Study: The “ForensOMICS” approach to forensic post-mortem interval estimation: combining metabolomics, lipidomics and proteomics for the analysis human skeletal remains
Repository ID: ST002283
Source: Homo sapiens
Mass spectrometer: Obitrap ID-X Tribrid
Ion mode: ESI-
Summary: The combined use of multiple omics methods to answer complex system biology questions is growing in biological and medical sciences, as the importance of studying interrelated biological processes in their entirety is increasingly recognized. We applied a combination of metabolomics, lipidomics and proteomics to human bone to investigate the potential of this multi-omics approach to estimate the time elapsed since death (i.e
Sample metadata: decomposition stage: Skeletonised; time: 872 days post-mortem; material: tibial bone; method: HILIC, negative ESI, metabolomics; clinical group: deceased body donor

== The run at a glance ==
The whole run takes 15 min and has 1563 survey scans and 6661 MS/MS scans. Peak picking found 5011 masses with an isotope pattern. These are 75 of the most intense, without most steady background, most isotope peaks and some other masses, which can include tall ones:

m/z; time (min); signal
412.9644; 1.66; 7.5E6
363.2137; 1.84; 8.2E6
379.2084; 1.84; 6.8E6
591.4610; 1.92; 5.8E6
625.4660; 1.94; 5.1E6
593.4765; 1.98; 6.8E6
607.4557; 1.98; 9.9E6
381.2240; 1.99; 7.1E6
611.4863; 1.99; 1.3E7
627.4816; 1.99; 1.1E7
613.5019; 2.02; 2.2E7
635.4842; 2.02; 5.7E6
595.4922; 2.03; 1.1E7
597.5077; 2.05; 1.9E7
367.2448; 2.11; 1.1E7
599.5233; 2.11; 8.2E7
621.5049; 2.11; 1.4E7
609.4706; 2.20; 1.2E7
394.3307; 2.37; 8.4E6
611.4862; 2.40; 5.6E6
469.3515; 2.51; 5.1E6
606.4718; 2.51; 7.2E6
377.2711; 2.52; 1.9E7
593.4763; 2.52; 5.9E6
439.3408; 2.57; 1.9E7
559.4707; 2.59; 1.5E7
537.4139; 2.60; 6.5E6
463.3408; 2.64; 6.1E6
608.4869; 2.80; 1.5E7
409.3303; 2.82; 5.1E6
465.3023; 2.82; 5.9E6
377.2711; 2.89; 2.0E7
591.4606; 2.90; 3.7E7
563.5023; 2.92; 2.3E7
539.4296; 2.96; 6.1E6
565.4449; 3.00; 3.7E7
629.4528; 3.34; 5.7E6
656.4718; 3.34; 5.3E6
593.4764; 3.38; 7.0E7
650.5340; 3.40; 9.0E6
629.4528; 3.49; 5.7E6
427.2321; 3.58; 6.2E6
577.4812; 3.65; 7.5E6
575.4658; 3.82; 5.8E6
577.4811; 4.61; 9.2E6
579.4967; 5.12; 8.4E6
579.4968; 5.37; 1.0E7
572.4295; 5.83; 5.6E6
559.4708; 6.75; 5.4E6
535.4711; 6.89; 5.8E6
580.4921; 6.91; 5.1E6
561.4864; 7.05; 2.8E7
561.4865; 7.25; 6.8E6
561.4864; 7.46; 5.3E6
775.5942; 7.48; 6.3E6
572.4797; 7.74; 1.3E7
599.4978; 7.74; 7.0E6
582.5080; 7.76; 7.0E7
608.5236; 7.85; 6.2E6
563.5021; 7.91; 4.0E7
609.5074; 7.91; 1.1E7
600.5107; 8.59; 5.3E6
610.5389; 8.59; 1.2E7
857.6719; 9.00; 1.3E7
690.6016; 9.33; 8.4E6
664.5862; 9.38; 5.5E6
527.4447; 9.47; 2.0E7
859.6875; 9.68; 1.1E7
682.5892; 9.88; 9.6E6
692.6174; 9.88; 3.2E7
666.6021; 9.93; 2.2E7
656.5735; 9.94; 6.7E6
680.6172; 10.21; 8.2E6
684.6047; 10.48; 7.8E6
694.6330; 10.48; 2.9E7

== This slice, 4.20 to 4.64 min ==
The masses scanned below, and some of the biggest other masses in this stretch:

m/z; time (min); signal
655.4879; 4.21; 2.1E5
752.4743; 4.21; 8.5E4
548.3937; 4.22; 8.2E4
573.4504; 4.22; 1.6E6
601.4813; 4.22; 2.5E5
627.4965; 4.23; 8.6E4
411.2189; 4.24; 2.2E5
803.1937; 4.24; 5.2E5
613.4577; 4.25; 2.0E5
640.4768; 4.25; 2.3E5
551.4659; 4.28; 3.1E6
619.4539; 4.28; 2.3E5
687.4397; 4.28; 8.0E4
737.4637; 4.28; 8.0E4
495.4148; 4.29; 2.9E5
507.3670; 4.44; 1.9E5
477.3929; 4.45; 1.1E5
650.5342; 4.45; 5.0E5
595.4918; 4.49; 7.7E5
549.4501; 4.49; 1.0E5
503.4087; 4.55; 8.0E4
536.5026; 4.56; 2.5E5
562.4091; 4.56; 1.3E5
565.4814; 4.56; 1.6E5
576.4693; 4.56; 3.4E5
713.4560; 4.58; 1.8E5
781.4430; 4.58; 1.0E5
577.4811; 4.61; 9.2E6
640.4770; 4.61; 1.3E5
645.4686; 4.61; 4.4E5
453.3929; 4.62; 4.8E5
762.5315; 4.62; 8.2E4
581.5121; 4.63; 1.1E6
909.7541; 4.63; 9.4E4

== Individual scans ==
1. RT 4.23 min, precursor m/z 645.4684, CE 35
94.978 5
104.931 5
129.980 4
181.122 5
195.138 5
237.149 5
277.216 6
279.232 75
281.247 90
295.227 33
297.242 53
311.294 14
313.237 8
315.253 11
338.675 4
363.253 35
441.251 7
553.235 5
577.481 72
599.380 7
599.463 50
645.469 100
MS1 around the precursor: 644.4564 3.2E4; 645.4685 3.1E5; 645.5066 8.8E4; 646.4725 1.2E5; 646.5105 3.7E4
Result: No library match. Formula candidates: C39H65O7-, score 0.29. Neutral losses: CH2O2 to 599.463.

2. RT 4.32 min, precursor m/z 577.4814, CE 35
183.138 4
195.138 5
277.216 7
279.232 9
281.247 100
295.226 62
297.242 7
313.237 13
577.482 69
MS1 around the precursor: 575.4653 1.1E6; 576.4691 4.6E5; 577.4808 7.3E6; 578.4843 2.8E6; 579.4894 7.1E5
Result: Composition C36H65O5-; not identified further.
Annotated peaks: 577.482 = precursor | 313.237 = C18H33O4- | 297.242 = C18H33O3- | 295.226 = C18H31O3- | 281.247 = C18H33O2- | 279.232 = C18H31O2- | 277.216 = C18H29O2- | 195.138 = C12H19O2-

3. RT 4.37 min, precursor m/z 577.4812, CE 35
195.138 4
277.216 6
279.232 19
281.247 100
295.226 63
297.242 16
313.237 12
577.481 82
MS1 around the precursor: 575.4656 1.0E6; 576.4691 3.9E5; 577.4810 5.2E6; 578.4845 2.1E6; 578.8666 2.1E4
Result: Composition C36H65O5-; not identified further.
Annotated peaks: 577.481 = precursor | 313.237 = C18H33O4- | 297.242 = C18H33O3- | 295.226 = C18H31O3- | 281.247 = C18H33O2- | 279.232 = C18H31O2- | 277.216 = C18H29O2-

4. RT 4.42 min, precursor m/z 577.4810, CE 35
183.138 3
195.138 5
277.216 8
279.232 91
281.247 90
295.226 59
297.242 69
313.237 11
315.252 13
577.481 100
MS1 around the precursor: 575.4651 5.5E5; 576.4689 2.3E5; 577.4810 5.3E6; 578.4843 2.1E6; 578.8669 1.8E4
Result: Composition C36H65O5-; not identified further. Likely class: Fatty Acyls.
Annotated peaks: 577.481 = precursor | 315.252 = C18H35O4- | 313.237 = C18H33O4- | 297.242 = C18H33O3- | 295.226 = C18H31O3- | 281.247 = C18H33O2- | 279.232 = C18H31O2- | 277.216 = C18H29O2- | 195.138 = C12H19O2-

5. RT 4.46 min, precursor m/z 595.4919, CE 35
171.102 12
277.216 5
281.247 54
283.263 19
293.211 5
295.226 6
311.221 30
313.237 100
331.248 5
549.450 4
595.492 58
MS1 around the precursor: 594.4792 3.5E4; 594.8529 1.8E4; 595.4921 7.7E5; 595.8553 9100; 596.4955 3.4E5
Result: Composition C36H67O6-; not identified further. Likely class: Fatty Acyls.
Annotated peaks: 595.492 = precursor | 331.248 = C18H35O5- | 313.237 = C18H33O4- | 311.221 = C18H31O4- | 295.226 = C18H31O3- | 293.211 = C18H29O3- | 283.263 = C18H35O2- | 281.247 = C18H33O2- | 277.216 = C18H29O2- | 171.102 = C9H15O3-

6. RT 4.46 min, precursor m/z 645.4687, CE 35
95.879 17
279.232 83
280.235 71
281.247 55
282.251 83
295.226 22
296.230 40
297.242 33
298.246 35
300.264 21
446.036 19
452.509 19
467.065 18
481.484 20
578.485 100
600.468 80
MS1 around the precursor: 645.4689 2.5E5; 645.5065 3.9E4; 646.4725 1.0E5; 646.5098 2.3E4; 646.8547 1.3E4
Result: Comes out with scan 2, and the two masses fit one molecule, C36H66O5, as [M-H]- there and [M-H+HCOONa]- here. The ion is then C37H66NaO7-.

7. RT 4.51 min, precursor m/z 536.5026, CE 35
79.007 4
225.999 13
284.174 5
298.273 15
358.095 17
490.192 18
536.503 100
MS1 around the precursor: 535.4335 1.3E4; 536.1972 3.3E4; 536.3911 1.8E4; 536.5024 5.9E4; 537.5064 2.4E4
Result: C34H66NO3-; most likely C34H67NO3 as [M-H]-. No structure assigned. The spectrum may be mixed.

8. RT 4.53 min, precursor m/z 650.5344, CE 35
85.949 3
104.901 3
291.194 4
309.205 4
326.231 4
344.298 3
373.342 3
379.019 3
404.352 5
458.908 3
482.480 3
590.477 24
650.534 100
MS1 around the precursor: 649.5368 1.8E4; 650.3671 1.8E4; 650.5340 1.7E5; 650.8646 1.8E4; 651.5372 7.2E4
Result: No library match. Formula candidates: C39H72NO6-, score 0.81. If C39H72NO6-: fragment formulas: 590.477 C36H64NO5-, 404.352 C26H46NO2-, 373.342 C26H45O-, 326.231 C18H32NO4-, 309.205 C18H29O4-, 291.194 C18H27O3-.

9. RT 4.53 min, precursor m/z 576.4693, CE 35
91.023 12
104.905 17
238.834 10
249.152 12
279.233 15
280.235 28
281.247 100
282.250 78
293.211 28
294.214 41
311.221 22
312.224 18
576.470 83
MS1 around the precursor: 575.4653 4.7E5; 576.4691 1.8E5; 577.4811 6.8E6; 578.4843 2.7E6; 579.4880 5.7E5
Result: Ion formula probably C36H63O5-. The selected precursor is its M+1 isotope peak.

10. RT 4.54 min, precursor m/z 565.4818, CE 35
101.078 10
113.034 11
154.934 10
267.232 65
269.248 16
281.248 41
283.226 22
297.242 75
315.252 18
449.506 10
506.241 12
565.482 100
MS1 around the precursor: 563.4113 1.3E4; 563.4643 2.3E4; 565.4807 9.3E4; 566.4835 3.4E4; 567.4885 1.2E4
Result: Composition C35H65O5-; not identified further. Likely class: Fatty Acyls.
Annotated peaks: 565.482 = precursor | 449.506 = C32H65- | 315.252 = C18H35O4- | 297.242 = C18H33O3- | 283.226 = C17H31O3- | 281.248 = C18H33O2- | 269.248 = C17H33O2- | 267.232 = C17H31O2-

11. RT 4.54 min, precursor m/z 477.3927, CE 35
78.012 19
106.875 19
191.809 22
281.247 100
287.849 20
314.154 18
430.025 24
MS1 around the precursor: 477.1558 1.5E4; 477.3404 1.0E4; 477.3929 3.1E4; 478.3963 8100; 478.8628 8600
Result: Ion formula probably C30H53O4-. A better scan would help confirm this.

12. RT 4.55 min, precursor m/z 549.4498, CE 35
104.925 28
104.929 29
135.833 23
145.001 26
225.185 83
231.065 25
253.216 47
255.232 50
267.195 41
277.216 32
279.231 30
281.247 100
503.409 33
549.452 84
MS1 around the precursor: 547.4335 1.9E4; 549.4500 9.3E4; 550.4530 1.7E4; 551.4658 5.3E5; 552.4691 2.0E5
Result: Ion formula probably C34H61O5-.
Annotated peaks: 549.452 = precursor | 503.409 = C32H55O4- loss of C2H6O | 281.247 = C18H33O2- | 279.231 = C18H31O2- | 277.216 = C18H29O2- | 267.195 = C16H27O3- | 255.232 = C16H31O2- | 253.216 = C16H29O2- | 225.185 = C14H25O2-

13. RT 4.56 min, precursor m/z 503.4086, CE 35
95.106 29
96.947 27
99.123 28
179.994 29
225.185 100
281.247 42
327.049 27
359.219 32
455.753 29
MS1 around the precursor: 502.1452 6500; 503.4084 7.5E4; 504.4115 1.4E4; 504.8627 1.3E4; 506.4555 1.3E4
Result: Ion formula probably C32H55O4-. A better scan would help confirm this. Some main peaks are unassigned, so the spectrum may be mixed.

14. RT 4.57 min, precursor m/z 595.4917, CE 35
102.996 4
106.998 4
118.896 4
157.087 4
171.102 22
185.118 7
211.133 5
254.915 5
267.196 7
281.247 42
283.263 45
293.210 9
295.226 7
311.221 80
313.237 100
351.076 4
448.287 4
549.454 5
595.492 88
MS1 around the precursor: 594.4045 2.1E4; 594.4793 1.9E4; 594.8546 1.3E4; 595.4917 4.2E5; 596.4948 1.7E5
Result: Composition C36H67O6-; not identified further. Likely class: Fatty Acyls.
Annotated peaks: 595.492 = precursor | 549.454 = C34H61O5- loss of C2H6O | 313.237 = C18H33O4- | 311.221 = C18H31O4- | 295.226 = C18H31O3- | 293.210 = C18H29O3- | 283.263 = C18H35O2- | 281.247 = C18H33O2- | 267.196 = C16H27O3- | 211.133 = C12H19O3- | 185.118 = C10H17O3- | 171.102 = C9H15O3-

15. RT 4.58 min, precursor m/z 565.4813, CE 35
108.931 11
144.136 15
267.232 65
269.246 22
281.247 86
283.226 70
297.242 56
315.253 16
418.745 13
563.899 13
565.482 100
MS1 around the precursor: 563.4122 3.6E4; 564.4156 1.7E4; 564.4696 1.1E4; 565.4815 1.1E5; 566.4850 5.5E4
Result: Composition C35H65O5-; not identified further. Likely class: Fatty Acyls.
Annotated peaks: 565.482 = precursor | 315.253 = C18H35O4- | 297.242 = C18H33O3- | 283.226 = C17H31O3- | 281.247 = C18H33O2- | 269.246 = C17H33O2- | 267.232 = C17H31O2-

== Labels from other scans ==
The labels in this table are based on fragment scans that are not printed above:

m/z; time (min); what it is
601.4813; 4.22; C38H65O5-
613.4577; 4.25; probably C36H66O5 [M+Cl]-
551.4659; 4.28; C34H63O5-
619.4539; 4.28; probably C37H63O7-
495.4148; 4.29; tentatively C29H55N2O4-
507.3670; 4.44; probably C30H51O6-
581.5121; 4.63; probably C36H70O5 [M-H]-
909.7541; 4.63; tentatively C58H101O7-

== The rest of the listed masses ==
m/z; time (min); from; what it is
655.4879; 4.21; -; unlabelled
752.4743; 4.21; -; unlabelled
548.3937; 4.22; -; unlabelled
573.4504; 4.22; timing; probably [M-H]- of the molecule that gives 619.4539 (C36H62O5)
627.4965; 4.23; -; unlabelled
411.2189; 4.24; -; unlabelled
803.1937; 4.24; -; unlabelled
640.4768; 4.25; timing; probably [M+NO3]- of the molecule that gives 613.4577 (C36H66O5)
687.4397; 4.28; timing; probably [M+HCOO+HCOONa]- of the molecule that gives 619.4539 (C36H62O5)
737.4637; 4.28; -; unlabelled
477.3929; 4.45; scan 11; tentatively C30H53O4-
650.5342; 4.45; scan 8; unlabelled
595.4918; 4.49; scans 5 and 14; C36H67O6-
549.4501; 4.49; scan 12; tentatively C34H61O5-
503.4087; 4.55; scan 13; tentatively C32H55O4- (the spectrum may be mixed)
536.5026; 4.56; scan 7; probably C34H67NO3 [M-H]- (the spectrum may be mixed)
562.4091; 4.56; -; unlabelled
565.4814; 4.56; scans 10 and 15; C35H65O5-
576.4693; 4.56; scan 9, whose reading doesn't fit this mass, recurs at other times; unlabelled (perhaps background, or a peak's tail)
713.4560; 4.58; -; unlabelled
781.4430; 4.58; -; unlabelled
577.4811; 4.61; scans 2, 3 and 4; C36H65O5-, which with 640.4770 and 645.4686 fits [M-H]- of C36H66O5
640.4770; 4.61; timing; probably [M+NO3]- of the molecule that gives 577.4811 (C36H66O5)
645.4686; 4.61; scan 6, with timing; probably [M-H+HCOONa]- of the molecule that gives 577.4811 (C36H66O5)
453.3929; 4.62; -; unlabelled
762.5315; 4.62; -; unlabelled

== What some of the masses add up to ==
- At 4.25 min, 2 masses probably come from one molecule, C36H66O5: 613.4577 [M+Cl]- and 640.4768 [M+NO3]-.
- At 4.28 min, 3 masses probably come from one molecule, C36H62O5: 619.4539 [M+HCOO]-, 573.4504 [M-H]- and 687.4397 [M+HCOO+HCOONa]-.
- At 4.61 min, 3 masses probably come from one molecule, C36H66O5: 577.4811 [M-H]-, 640.4770 [M+NO3]- and 645.4686 [M-H+HCOONa]-.